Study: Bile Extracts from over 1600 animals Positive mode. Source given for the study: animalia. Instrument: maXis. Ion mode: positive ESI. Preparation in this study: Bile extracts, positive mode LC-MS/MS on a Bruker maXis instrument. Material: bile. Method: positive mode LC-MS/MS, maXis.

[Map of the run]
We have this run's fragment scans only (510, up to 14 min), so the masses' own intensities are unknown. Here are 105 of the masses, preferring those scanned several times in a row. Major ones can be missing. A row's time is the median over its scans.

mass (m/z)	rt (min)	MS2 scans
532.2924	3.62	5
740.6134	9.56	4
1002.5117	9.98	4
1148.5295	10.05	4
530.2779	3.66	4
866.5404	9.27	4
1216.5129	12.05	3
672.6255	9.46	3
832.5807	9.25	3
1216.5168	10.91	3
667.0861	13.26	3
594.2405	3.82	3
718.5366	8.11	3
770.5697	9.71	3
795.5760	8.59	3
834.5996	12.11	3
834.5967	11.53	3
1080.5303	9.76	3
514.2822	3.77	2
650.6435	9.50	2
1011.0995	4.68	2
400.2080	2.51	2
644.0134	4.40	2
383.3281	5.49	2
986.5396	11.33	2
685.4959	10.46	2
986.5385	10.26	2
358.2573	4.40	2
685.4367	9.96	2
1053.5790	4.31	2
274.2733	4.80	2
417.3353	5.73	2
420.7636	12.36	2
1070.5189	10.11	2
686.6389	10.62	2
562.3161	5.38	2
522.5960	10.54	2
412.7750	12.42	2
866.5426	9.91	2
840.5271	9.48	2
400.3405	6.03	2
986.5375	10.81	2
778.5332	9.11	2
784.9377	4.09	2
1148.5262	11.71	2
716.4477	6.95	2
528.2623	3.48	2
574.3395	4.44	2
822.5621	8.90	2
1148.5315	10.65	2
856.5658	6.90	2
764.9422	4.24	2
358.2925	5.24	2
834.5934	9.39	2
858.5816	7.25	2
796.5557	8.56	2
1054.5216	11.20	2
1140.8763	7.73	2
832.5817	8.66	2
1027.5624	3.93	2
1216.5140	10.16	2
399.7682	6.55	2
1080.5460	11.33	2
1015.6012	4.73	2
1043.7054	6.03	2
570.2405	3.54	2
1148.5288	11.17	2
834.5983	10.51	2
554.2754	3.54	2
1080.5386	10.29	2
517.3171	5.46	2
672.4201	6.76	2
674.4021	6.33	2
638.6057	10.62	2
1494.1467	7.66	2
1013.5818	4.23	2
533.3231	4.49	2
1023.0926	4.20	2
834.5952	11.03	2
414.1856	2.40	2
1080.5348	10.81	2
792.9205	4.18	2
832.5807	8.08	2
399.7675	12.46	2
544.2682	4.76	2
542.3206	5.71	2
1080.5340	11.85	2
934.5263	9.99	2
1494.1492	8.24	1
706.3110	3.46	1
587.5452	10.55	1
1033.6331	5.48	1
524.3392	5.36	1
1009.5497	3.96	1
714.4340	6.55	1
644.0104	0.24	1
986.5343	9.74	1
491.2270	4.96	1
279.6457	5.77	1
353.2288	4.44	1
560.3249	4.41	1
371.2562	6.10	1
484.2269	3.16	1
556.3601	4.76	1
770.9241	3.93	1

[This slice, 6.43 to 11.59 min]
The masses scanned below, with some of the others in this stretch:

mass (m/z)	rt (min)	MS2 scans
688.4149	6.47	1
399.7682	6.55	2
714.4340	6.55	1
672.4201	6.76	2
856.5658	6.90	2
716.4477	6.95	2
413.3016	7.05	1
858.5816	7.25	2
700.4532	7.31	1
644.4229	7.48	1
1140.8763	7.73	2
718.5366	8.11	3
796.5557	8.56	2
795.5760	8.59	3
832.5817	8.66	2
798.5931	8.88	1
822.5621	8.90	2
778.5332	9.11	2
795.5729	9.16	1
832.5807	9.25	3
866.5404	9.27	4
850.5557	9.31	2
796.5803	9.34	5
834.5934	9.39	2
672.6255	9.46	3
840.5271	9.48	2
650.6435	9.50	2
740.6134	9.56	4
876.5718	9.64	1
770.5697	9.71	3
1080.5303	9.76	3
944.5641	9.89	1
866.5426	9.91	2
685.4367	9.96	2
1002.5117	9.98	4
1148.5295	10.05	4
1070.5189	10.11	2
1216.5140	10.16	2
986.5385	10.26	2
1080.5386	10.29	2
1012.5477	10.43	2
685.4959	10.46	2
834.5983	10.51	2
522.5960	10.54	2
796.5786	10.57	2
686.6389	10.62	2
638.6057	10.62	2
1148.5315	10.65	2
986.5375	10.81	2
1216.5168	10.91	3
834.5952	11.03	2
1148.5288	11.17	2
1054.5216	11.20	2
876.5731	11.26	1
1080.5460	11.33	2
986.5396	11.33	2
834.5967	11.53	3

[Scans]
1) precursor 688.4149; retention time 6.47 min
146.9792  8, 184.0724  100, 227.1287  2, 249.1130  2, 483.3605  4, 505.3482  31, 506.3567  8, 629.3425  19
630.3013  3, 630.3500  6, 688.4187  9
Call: Composition C33H64NNaO10P+; not identified further. Confidence 0.98. Class: Glycerophospholipids.

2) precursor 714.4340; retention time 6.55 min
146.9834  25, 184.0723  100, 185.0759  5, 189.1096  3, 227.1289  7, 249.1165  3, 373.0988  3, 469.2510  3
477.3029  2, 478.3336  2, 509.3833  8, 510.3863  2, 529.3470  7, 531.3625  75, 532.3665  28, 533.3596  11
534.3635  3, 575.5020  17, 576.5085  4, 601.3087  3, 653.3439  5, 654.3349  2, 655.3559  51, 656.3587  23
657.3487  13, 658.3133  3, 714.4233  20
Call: Assigned ions: 655.3559 C32H57NaO10P+, 227.1289 C12H19O4+. Composition C35H66NNaO10P+; not identified further. Confidence 0.97. Class: Glycerophospholipids.

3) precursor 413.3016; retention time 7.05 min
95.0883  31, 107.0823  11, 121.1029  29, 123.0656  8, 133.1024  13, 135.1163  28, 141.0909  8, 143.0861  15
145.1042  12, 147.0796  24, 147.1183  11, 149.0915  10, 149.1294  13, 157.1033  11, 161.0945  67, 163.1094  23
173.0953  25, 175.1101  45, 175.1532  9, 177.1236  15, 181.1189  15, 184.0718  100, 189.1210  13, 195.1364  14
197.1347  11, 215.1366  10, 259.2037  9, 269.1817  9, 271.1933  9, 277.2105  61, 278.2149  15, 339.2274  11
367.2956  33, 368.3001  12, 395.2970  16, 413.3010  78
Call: Losses from the precursor: CH2O2 to 367.2956. Small ions: 143.0861 C11H11+.

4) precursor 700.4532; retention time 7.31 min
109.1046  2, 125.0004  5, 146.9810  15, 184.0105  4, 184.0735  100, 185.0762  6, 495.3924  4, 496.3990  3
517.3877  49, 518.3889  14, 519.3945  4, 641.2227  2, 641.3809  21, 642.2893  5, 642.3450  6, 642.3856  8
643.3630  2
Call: Losses from the precursor: C3H9N to 641.3809. Best ion formula, uncertain: C35H68NNaO9P+. Confidence 0.62.

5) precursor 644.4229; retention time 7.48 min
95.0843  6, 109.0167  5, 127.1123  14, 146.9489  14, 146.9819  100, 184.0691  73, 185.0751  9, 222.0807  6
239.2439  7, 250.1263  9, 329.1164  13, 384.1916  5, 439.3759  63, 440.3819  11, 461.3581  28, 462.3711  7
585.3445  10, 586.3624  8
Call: Assigned product ions: 384.1916 C17H32NNaO5P+, 146.9489 C3O5P+, 127.1123 C8H15O+. C32H64NNaO8P+; most likely C32H64NO8P as [M+Na]+. No structure assigned. Confidence 0.88. Class: Glycerophospholipids.

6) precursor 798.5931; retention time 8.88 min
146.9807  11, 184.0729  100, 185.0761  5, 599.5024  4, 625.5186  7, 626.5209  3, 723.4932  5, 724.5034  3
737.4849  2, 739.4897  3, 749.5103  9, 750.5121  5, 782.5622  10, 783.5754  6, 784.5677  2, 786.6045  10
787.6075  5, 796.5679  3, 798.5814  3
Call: Best ion formula, uncertain: C45H85NO8P+.

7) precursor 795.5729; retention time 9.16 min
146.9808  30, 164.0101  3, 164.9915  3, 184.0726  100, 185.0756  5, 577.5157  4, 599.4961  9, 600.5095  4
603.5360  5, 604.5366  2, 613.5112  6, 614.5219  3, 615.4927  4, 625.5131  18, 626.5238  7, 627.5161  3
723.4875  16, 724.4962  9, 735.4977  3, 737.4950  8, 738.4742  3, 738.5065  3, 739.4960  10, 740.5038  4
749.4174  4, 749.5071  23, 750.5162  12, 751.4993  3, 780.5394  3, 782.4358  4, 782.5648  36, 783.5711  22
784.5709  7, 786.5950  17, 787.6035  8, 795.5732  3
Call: Losses from the precursor: C2H7N to 750.5162. Best ion formula, uncertain: C45H81NO8P+.

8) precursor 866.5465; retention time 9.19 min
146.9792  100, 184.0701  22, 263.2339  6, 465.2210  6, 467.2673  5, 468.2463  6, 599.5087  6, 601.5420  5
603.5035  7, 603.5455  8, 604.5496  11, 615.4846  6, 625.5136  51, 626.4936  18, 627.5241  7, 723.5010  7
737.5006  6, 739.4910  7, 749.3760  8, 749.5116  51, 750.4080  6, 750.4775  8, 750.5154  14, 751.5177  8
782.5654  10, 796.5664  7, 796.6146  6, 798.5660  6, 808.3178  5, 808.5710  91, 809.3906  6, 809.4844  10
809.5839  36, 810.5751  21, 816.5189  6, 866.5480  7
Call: Best ion formula, uncertain: C45H82NNaO11P+. Another ion of the same compound would help confirm this. Confidence 0.53.

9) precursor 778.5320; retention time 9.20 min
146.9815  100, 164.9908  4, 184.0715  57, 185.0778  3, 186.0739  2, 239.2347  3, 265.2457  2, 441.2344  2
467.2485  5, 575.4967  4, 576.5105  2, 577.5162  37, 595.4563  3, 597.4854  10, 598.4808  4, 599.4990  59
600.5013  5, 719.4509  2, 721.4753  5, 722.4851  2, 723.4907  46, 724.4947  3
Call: Fragment formulas: 721.4753 C39H71NaO8P+, 164.9908 C2H7NaO5P+. Best ion formula, uncertain: C42H78NNaO8P+. Confidence 0.59. Class: Glycerophospholipids.

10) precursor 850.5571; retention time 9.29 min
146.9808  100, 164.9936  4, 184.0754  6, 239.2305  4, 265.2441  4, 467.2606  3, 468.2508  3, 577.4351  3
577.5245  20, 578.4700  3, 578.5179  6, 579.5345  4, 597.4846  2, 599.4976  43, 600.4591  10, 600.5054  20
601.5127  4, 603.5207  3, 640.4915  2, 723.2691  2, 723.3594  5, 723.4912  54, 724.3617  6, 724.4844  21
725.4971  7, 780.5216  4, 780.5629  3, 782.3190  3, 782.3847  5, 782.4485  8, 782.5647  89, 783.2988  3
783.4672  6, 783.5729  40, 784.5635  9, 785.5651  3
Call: Best ion formula, uncertain: C45H82NNaO10P+. Another ion of the same compound would help confirm this. Confidence 0.67.

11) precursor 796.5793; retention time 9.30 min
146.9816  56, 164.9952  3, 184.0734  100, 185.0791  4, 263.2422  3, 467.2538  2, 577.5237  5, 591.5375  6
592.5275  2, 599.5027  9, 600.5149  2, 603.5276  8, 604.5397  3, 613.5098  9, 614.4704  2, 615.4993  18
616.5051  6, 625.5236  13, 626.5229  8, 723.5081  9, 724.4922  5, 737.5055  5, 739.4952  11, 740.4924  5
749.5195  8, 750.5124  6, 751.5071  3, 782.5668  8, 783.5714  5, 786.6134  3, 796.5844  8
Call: Assigned product ions: 782.5668 C44H81NO8P+, 737.5055 C42H74O8P+, 625.5236 C41H69O4+, 599.5027 C39H67O4+, 591.5375 C38H71O4+, 577.5237 C37H69O4+. C45H83NO8P+; most likely C45H82NO8P as [M+H]+. No structure assigned. Confidence 0.80. Class: Glycerophospholipids.

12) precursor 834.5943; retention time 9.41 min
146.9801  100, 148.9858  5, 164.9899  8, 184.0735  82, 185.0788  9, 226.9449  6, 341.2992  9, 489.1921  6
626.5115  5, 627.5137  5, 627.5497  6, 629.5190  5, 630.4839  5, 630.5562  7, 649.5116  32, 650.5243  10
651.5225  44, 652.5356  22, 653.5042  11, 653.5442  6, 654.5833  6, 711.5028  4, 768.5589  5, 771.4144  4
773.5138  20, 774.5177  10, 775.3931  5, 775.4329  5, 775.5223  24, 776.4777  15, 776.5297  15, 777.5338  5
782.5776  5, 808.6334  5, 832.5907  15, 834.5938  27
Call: Losses from the precursor: C3H9N to 775.5223. Best ion formula, uncertain: C46H86NNaO8P+. A better scan would help confirm this. Confidence 0.73.

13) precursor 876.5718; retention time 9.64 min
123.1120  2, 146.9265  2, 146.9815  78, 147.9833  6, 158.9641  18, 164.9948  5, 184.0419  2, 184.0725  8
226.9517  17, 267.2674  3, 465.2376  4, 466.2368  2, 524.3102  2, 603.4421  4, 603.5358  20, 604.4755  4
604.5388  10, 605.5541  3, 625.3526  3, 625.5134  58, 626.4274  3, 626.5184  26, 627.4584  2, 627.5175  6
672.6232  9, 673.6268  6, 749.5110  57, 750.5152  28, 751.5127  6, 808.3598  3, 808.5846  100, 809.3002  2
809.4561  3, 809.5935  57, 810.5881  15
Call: Best ion formula, uncertain: C47H84NNaO10P+. Another ion of the same compound would help confirm this. Confidence 0.64.

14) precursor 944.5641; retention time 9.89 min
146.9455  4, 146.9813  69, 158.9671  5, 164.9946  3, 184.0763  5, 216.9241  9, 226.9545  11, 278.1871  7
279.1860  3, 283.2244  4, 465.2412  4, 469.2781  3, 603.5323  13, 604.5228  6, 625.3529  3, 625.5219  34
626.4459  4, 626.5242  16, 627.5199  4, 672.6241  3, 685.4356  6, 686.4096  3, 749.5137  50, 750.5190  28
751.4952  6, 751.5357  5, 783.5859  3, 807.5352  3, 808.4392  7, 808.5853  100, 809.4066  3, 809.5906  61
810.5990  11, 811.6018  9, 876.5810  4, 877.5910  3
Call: C47H88KNO13P+; most likely C47H88NO13P as [M+K]+. No structure assigned. Another ion of the same compound would help confirm this. Confidence 0.71.

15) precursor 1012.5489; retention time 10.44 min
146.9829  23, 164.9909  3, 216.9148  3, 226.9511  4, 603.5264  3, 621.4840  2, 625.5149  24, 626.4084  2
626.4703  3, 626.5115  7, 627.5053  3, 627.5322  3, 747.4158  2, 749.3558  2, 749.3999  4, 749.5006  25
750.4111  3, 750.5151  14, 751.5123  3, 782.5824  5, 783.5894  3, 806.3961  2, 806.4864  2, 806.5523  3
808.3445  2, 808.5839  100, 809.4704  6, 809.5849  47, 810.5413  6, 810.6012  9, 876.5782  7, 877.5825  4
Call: C53H84NNaO14P+; most likely C53H84NO14P as [M+Na]+. No structure assigned. A better scan would help confirm this. Confidence 0.82.
Ranked candidates for C53H84NO14P [M+Na]+:
- Ridaforolimus, COC1CC2CCC(C)C(O)(O2)C(=O)C(=O)N2CCCCC2C(=O)OC(C(C)CC2CCC(OP(C)(C)=O)C(OC)C2)CC(=O)C(C)C=C(C)C(O)C(OC)C(=O)C(C)CC(C)C=CC=CC=C1C (38%)
- COC1CC2CCC(C)C(O)(O2)C(=O)C(=O)N2CCCCC2C(=O)OC(C(C)CC2CCC(OP(C)(C)=O)C(OC)C2)CC(=O)C(C)=CC(C)C(O)C(OC)C(=O)C(C)CC(C)C=CC=CC=C1C (7%)
- COC1CC2CCC(C)C(O)(O2)C(=O)C(=O)N2CCCCC2C(=O)OC(CCCC2CCC(OP(C)(C)=O)C(OC)C2)CC(=O)C(C)C=C(C)C(O)C(OC)C(=O)C(C)CC(C)C=CC=CC=C1C (5%)
- COC1CC2CCC(C)C(O)(O2)C(=O)C(=O)N2CCCCC2C(=O)OC(C(C)CCOC2CCC(OP(C)(C)=O)CC2)CC(=O)C(C)C=C(C)C(O)C(OC)C(=O)C(C)CC(C)C=CC=CC=C1C (4%)
- COC1CC2CCC(C)C(O)(O2)C(=O)C(=O)N2CCCCC2C(=O)OC(C(C)CC2CCC(OC)C(OP(C)(C)=O)C2)CC(=O)C(C)C=C(C)C(O)C(OC)C(=O)C(C)CC(C)C=CC=CC=C1C (3%)
- none of these (43%)

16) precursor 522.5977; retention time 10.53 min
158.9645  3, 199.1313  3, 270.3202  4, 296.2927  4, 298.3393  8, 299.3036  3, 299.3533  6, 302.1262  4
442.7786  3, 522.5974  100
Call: Composition C36H76N+; not identified further. A better scan would help confirm this.

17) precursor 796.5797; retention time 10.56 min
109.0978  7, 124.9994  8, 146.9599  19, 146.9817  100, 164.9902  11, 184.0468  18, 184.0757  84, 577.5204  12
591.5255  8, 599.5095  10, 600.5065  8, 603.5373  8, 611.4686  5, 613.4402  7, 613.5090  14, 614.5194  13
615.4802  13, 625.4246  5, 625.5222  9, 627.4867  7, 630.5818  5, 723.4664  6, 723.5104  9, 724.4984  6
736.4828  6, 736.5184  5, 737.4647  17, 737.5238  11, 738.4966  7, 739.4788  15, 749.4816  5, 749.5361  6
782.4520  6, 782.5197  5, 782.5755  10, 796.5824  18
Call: Assigned product ions: 782.5755 C44H81NO8P+, 625.5222 C41H69O4+, 577.5204 C37H69O4+. Best ion formula, uncertain: C45H83NO8P+.

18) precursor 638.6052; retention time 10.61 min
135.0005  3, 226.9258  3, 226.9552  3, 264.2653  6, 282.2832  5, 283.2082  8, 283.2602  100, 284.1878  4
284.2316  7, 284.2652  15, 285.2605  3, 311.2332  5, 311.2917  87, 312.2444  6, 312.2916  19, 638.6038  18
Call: Best ion formula, uncertain: C40H80NO4+. Confidence 0.85.

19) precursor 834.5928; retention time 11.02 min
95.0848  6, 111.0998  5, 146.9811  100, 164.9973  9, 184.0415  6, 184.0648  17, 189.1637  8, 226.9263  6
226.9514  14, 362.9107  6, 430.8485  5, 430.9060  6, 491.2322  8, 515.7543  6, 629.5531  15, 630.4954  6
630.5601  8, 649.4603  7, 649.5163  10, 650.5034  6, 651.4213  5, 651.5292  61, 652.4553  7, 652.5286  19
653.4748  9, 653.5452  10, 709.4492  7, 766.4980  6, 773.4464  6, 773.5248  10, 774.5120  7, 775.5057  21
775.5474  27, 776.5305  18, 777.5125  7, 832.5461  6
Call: Fragments: 189.1637 C14H21+, 95.0848 C7H11+. Best ion formula, uncertain: C46H86NNaO8P+. Confidence 0.52.

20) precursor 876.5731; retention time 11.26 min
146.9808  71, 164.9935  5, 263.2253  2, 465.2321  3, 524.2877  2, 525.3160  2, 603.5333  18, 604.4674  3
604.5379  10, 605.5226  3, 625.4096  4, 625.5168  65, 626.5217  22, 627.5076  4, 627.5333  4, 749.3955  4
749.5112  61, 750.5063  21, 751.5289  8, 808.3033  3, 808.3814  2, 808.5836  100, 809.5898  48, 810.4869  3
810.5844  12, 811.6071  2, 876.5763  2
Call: Best ion formula, uncertain: C47H84NNaO10P+. Another ion of the same compound would help confirm this. Confidence 0.61.

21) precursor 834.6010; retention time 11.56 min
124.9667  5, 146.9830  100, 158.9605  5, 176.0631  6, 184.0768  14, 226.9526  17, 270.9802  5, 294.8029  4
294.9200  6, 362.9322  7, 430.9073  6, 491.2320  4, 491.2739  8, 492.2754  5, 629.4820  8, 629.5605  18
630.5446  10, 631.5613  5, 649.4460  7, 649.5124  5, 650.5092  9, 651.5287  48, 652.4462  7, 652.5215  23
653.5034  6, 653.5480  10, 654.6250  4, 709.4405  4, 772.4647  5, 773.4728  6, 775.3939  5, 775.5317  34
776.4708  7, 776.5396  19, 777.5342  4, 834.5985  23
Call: Losses from the precursor: C3H9N to 775.5317. Assigned ions: 775.5317 C45H76O8P+, 630.5446 C40H72NO4+. C48H85NO8P+; most likely C48H84NO8P as [M+H]+. No structure assigned. Confidence 0.76. Class: Glycerophospholipids.

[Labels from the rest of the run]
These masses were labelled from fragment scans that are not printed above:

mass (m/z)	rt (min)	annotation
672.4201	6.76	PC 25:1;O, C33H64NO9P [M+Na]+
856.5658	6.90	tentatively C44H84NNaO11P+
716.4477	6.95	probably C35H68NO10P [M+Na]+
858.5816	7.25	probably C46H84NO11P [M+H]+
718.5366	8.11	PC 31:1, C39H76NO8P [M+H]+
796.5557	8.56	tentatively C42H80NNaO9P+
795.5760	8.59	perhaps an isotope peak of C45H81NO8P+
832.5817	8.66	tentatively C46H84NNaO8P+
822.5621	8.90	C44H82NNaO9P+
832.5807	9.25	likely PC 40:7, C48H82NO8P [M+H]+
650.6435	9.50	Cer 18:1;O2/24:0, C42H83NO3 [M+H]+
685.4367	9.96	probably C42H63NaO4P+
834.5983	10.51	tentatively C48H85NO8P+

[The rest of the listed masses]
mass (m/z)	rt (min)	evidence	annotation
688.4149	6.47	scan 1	C33H64NNaO10P+
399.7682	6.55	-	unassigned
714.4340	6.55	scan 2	C35H66NNaO10P+
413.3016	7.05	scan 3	unassigned
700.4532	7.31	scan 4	tentatively C35H68NNaO9P+
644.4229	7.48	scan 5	probably C32H64NO8P [M+Na]+
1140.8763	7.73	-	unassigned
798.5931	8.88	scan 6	tentatively C45H85NO8P+
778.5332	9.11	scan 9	tentatively C42H78NNaO8P+
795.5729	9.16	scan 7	perhaps an isotope peak of C45H81NO8P+
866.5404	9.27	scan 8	tentatively C45H82NNaO11P+
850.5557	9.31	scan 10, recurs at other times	tentatively C45H82NNaO10P+ (perhaps background, or a peak's tail)
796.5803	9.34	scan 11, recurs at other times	probably C45H82NO8P [M+H]+ (perhaps background, or a peak's tail)
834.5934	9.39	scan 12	tentatively C46H86NNaO8P+
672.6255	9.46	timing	probably [M+Na]+ of the molecule that gives 650.6435 (Cer 18:1;O2/24:0)
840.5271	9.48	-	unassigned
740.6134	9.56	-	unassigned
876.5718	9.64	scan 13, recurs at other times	tentatively C47H84NNaO10P+ (perhaps background, or a peak's tail)
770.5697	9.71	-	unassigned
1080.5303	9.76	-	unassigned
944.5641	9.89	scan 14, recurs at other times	probably C47H88NO13P [M+K]+ (perhaps background, or a peak's tail)
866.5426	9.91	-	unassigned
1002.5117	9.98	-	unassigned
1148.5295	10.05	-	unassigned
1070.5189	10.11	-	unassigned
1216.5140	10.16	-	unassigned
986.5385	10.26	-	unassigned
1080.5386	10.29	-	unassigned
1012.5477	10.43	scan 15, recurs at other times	probably C53H84NO14P [M+Na]+ (perhaps background, or a peak's tail)
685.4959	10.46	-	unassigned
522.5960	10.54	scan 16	probably C36H76N+
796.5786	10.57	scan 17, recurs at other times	tentatively C45H83NO8P+ (perhaps background, or a peak's tail)
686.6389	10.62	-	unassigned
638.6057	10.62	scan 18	tentatively C40H80NO4+
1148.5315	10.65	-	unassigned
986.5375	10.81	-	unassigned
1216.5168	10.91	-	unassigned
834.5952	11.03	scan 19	tentatively C46H86NNaO8P+
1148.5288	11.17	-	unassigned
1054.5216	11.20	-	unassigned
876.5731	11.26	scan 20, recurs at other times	tentatively C47H84NNaO10P+ (perhaps background, or a peak's tail)
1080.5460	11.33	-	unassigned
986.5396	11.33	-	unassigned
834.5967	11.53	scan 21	probably C48H84NO8P [M+H]+

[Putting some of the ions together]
- At 9.50 min, 2 masses probably come from one molecule, Cer 18:1;O2/24:0 (C42H83NO3): 650.6435 [M+H]+ and 672.6255 [M+Na]+.